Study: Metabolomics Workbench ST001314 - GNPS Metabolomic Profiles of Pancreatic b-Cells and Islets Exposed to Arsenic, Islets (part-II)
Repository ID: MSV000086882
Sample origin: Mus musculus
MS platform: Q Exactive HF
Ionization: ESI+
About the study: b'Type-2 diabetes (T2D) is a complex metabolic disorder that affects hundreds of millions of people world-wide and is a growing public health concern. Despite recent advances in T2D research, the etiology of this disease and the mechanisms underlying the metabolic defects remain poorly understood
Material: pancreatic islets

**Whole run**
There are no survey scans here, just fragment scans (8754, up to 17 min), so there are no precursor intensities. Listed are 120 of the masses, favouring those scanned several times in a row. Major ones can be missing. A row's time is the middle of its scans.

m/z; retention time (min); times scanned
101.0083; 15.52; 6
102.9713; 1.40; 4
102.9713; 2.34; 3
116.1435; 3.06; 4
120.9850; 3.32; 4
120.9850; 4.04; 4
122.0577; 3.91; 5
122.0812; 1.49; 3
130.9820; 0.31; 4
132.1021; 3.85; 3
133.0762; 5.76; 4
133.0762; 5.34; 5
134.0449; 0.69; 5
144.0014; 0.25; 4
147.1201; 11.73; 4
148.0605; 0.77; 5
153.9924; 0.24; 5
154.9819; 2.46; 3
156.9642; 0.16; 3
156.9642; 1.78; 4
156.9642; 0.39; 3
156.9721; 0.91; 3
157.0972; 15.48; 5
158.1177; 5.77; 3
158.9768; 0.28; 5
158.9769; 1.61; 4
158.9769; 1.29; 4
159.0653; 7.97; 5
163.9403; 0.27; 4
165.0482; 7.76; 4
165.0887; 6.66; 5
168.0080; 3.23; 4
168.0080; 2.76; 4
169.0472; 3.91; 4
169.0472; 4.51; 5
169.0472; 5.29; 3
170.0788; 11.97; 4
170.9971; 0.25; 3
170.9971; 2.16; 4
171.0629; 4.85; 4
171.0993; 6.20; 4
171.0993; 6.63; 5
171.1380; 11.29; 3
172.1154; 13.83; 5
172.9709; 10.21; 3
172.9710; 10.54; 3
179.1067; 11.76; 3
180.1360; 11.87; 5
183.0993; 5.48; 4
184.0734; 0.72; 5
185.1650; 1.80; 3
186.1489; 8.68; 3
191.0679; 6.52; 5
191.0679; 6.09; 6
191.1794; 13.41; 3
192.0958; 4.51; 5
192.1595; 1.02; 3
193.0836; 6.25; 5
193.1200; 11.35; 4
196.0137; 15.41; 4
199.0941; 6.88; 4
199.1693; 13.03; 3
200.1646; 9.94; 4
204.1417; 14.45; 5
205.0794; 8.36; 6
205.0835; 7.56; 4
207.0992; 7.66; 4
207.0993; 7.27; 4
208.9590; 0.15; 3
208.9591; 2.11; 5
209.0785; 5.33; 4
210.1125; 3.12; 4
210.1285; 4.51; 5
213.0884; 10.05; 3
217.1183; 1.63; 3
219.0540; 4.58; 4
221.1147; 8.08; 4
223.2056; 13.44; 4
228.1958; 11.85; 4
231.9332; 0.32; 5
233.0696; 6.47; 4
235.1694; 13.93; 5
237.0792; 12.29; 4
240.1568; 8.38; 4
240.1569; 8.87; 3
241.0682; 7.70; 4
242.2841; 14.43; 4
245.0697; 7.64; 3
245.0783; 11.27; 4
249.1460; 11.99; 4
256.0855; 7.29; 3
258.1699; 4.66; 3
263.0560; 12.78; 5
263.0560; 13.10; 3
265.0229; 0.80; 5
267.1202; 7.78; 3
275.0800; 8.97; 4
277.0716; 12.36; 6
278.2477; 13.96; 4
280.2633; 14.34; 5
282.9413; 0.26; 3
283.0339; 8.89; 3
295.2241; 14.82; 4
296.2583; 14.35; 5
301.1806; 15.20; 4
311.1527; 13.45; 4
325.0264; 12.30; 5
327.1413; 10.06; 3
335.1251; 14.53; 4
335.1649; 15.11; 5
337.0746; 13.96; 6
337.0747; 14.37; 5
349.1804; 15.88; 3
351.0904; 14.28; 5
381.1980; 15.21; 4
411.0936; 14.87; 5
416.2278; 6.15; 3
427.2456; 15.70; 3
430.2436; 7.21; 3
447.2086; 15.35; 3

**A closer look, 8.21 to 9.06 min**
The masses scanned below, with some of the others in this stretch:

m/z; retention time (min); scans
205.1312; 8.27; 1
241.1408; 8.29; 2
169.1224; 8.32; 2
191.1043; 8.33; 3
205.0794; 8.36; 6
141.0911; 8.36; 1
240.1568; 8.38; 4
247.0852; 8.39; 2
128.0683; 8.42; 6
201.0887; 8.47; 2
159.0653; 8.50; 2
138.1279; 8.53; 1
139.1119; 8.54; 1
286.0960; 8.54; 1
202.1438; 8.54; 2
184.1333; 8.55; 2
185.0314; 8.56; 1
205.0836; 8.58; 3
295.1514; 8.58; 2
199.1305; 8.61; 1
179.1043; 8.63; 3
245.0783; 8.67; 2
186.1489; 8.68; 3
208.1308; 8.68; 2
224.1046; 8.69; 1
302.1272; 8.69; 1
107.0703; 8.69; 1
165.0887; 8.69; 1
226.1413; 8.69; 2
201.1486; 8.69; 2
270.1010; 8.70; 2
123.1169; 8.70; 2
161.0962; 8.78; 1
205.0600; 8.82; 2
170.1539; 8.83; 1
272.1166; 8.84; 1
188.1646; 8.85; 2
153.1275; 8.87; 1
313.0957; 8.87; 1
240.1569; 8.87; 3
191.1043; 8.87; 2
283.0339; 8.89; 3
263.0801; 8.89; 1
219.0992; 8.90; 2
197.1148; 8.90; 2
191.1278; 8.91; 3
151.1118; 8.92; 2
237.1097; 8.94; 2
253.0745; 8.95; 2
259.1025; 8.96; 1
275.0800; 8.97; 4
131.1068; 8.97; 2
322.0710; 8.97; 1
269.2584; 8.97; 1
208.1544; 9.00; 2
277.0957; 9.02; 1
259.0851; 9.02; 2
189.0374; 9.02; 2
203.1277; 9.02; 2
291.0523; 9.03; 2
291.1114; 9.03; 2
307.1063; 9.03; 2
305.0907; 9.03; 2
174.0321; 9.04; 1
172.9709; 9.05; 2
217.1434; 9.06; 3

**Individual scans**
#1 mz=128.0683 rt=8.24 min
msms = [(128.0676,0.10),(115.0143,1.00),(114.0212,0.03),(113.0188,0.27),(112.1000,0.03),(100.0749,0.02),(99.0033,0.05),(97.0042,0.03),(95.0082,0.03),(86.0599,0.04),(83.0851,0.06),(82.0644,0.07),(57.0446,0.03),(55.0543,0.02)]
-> The ion is C4H11NNaO2+. This ion alone may not settle the call. Much of the strong signal is not assigned to this ion.

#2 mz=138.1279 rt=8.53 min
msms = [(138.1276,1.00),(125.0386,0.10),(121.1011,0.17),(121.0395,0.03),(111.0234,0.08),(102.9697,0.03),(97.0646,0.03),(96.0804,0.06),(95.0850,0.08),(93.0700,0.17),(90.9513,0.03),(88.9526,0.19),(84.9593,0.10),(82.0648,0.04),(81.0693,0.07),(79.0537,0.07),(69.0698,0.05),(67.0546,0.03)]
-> Best ion formula, uncertain: C9H16N+.
Assigned peaks: m/z 67.0546 C5H7+ (C4H9N lost); m/z 69.0698 C5H9+ (C4H7N lost); m/z 79.0537 C6H7+ (C3H9N lost); m/z 81.0693 C6H9+ (C3H7N lost); m/z 82.0648 C5H8N+ (C4H8 lost); m/z 93.0700 C7H9+ (C2H7N lost); m/z 95.0850 C7H11+ (C2H5N lost); m/z 96.0804 C6H10N+ (C3H6 lost); m/z 121.1011 C9H13+ (NH3 lost); m/z 138.1276 C9H16N+ precursor

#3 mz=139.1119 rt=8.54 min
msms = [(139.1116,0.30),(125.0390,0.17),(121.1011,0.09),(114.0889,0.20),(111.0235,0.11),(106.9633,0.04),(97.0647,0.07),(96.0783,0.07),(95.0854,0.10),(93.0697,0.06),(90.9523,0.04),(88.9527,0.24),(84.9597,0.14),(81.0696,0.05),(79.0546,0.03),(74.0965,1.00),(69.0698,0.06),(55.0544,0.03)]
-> Best ion formula, uncertain: C9H15O+. Much of the strong signal is not assigned to this ion.

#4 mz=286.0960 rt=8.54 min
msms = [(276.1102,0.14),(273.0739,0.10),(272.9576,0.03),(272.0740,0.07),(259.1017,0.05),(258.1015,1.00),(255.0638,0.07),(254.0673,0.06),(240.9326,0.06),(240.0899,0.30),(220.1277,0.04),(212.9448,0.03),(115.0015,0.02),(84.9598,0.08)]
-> Mass differences fit CO to 258.1015, CH2O2 to 240.0899. Formula: undetermined. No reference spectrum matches.

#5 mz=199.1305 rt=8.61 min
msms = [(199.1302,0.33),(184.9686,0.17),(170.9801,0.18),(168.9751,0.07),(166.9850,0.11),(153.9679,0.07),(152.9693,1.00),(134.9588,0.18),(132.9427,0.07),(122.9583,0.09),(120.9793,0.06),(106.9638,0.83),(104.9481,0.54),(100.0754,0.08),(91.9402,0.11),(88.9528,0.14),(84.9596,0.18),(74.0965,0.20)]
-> Reads as inorganic or metal-containing ion.

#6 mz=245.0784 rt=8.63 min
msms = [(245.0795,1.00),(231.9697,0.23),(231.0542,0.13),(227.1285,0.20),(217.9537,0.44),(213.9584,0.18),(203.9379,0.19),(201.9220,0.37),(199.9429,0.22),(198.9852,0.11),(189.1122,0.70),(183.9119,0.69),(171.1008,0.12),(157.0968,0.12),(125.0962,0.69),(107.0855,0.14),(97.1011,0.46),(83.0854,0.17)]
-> Formula: undetermined. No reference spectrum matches.

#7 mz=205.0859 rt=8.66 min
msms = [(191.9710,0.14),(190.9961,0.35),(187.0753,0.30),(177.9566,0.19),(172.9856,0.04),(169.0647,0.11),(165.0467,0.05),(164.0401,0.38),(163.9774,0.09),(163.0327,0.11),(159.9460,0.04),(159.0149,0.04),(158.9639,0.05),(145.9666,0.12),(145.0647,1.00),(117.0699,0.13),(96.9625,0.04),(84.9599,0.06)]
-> Mass differences fit H2O to 187.0753, 2 H2O to 169.0647, C2H4O2 to 145.0647. Formula: undetermined. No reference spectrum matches.

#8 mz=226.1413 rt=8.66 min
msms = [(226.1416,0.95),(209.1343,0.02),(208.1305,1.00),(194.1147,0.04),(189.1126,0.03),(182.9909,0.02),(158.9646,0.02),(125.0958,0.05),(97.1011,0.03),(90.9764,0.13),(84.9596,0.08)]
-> Mass differences fit H2O to 208.1305. Ranked ion formulas (unconfirmed): C10H21NNaO3+ 0.26. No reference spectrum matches.

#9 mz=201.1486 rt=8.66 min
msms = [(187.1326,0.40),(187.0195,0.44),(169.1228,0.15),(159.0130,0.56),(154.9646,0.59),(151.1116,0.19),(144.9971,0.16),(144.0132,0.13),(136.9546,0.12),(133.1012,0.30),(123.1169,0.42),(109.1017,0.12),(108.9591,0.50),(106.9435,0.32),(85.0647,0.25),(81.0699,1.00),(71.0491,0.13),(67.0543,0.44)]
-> Best ion formula, uncertain: C11H21O3+.
Assigned peaks: m/z 67.0543 C5H7+ (C6H14O3 lost); m/z 71.0491 C4H7O+ (C7H14O2 lost); m/z 81.0699 C6H9+ (C5H12O3 lost); m/z 85.0647 C5H9O+ (C6H12O2 lost); m/z 109.1017 C8H13+ (C3H8O3 lost); m/z 123.1169 C9H15+ (C2H6O3 lost); m/z 133.1012 C10H13+; m/z 151.1116 C10H15O+; m/z 169.1228 C10H17O2+ (CH4O lost); m/z 187.1326 C10H19O3+ (CH2 lost)

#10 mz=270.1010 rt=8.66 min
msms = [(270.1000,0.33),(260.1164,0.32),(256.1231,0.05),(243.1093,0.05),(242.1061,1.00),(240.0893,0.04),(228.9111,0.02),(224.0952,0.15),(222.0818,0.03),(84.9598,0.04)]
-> Probably not a sample metabolite as such: calcium adduct ion, CaC11H20NO4+.

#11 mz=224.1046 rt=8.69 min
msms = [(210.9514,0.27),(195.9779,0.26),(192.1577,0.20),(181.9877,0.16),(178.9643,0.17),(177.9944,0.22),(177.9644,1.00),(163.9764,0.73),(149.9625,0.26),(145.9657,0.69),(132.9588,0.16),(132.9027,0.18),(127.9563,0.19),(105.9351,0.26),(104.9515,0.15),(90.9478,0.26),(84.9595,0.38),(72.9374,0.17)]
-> The ion is C10H19KNO2+. This ion alone may not settle the call. Much of the strong signal is not assigned to this ion.

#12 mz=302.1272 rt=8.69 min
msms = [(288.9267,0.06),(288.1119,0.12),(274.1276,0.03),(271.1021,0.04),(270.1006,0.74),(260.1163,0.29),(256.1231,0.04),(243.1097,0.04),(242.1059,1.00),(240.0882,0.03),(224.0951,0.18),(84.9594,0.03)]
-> Mass differences fit CH4O to 270.1006, C2H2O to 260.1163, C2H4O2 to 242.1059. Formula: undetermined. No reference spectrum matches.

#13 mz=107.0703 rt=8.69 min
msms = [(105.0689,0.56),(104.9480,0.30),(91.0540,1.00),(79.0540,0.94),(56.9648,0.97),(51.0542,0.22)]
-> The ion is C4H11O3+. Much of the strong signal is not assigned to this ion.

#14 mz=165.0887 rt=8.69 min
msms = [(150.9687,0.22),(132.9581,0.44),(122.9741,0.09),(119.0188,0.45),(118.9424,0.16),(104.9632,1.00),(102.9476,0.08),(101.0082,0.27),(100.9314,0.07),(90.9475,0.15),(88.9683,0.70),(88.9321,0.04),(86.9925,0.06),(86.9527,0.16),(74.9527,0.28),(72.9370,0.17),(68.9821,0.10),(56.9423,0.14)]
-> Reads as inorganic or metal-containing ion.

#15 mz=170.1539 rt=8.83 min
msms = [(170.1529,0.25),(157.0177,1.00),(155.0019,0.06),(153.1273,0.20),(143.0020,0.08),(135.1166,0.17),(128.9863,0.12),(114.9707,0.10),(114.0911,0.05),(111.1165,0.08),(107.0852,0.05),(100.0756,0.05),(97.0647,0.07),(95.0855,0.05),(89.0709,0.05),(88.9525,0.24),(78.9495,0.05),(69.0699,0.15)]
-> Best ion formula, uncertain: C10H20NO+. Much of the strong signal is not assigned to this ion.

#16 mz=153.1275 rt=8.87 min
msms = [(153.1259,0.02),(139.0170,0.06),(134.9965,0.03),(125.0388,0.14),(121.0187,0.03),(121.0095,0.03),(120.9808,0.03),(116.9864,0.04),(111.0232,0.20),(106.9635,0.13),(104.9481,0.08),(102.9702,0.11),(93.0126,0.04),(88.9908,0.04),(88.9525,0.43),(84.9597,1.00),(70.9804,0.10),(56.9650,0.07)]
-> The ion is C10H17O+. May be an in-source fragment. Much of the strong signal is not assigned to this ion.

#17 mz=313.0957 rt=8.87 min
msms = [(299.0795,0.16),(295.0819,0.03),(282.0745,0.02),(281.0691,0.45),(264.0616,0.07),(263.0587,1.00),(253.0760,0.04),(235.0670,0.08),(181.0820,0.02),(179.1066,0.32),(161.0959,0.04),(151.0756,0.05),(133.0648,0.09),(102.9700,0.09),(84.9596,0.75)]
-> Mass differences fit CH4O to 281.0691. Formula: undetermined. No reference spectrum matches.

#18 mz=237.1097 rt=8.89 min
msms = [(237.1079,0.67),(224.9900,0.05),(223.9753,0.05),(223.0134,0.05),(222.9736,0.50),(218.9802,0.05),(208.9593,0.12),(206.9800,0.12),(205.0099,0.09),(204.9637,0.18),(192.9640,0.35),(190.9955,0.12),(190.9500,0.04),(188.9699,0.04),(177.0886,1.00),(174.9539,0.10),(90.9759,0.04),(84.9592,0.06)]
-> Reads as inorganic or metal-containing ion. This scan alone may not settle the call.

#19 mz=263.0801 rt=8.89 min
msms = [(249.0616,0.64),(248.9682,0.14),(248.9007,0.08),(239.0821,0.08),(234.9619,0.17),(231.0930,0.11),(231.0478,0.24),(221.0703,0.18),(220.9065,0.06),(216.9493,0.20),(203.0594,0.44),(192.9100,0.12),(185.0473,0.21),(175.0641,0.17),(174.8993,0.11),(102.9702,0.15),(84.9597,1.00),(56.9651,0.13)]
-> Mass differences fit C2H2O to 221.0703, C2H4O2 to 203.0594. Formula: undetermined. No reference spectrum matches.

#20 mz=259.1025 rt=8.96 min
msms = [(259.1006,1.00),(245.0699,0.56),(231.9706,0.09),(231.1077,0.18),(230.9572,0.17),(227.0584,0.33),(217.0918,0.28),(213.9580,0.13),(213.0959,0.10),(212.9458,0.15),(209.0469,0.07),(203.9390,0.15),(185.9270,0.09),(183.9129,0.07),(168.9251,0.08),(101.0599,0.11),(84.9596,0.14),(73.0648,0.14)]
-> Mass differences fit CO to 231.1077, C2H2O to 217.0918, CH2O2 to 213.0959. Formula: undetermined. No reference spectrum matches.

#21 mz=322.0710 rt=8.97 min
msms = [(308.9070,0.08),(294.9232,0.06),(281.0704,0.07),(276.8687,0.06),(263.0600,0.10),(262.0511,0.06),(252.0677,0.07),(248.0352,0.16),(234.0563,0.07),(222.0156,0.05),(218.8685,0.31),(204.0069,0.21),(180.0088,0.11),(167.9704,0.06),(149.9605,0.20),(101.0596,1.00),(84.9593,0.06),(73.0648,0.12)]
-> Formula: undetermined. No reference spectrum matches.

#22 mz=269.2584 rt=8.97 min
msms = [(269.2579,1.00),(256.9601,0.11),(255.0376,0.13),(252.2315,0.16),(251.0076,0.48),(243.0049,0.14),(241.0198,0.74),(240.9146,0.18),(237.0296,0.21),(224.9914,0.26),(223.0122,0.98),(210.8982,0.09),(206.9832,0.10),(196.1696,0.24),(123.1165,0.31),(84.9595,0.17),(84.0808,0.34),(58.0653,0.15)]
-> Mass differences fit NH3 to 252.2315. Formula: undetermined. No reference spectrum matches.

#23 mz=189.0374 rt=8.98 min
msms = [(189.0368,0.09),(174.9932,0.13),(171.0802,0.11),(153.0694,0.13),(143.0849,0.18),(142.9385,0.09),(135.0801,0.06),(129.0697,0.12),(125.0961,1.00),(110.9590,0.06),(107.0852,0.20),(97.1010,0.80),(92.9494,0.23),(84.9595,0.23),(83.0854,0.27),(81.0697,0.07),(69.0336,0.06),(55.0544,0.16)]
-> Formula: undetermined. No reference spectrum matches.

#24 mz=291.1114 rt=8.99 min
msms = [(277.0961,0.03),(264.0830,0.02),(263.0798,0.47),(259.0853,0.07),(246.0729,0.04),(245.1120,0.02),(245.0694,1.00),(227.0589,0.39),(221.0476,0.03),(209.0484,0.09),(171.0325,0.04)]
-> Mass differences fit C2H4 to 263.0798, C2H6O to 245.0694. Formula: undetermined. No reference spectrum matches.

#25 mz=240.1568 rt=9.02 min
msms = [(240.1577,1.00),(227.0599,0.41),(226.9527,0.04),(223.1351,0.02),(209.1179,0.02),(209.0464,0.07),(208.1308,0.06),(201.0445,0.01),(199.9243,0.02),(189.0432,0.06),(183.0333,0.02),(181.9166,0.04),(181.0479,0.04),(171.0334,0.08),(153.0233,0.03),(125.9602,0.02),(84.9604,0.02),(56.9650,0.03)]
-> Best ion formula, uncertain: C11H23NNaO3+. This ion alone may not settle the call.

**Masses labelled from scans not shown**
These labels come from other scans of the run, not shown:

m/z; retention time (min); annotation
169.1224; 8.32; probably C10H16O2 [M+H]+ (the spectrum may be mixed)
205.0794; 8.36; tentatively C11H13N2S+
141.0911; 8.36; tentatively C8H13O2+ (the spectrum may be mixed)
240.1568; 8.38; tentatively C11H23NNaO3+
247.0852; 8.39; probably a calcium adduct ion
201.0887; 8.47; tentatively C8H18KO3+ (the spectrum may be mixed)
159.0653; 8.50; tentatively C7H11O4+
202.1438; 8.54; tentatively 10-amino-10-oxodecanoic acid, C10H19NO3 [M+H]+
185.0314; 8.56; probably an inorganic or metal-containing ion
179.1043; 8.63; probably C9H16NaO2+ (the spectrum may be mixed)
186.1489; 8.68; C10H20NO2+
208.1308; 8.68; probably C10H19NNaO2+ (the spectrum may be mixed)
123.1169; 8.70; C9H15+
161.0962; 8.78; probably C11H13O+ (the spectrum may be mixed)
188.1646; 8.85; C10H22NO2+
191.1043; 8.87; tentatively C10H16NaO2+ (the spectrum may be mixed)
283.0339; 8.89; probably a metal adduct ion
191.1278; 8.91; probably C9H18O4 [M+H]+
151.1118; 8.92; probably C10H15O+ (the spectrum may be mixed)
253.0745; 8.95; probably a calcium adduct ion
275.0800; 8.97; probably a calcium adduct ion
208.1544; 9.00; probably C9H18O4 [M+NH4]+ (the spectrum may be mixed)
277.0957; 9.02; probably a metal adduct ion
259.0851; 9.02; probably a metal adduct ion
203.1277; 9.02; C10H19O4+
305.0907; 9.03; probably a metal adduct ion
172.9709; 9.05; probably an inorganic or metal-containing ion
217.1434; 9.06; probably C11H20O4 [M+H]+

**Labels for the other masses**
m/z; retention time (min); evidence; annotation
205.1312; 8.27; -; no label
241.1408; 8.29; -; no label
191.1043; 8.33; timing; probably [M+Na]+ of the molecule that gives 169.1224 (C10H16O2)
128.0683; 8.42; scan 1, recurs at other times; probably C4H11NNaO2+ (the spectrum may be mixed) (perhaps background, or a peak's tail)
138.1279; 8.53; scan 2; tentatively C9H16N+
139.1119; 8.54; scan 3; tentatively C9H15O+ (the spectrum may be mixed)
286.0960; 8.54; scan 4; no label
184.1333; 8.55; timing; probably [M+H-H2O]+ of the molecule that gives 202.1438 (tentatively 10-amino-10-oxodecanoic acid)
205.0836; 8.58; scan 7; no label
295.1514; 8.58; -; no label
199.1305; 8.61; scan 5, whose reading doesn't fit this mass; no label
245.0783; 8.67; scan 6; no label
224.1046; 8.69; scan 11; probably C10H19KNO2+ (the spectrum may be mixed)
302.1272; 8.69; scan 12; no label
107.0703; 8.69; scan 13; probably C4H11O3+ (the spectrum may be mixed)
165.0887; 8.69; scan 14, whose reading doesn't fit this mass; no label
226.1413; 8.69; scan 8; no label
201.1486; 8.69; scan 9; tentatively C11H21O3+
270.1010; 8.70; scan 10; probably a calcium adduct ion
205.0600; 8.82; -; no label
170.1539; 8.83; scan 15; tentatively C10H20NO+ (the spectrum may be mixed)
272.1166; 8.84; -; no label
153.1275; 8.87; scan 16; probably C10H17O+ (the spectrum may be mixed)
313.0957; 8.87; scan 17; no label
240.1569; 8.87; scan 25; tentatively C11H23NNaO3+
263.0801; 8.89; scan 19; no label
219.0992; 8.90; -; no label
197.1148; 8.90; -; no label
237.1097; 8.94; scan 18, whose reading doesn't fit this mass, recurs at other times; no label (perhaps background, or a peak's tail)
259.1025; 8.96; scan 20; no label
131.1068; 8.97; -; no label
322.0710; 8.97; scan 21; no label
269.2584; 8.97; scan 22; no label
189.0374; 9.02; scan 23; no label
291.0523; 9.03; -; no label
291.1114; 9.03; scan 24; no label
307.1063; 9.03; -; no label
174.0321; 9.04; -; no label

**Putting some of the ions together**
- At 8.32 min, 2 masses probably come from one molecule, C10H16O2: 169.1224 [M+H]+ and 191.1043 [M+Na]+.
- At 8.54 min, 2 masses probably come from one molecule, tentatively 10-amino-10-oxodecanoic acid (C10H19NO3): 202.1438 [M+H]+ and 184.1333 [M+H-H2O]+.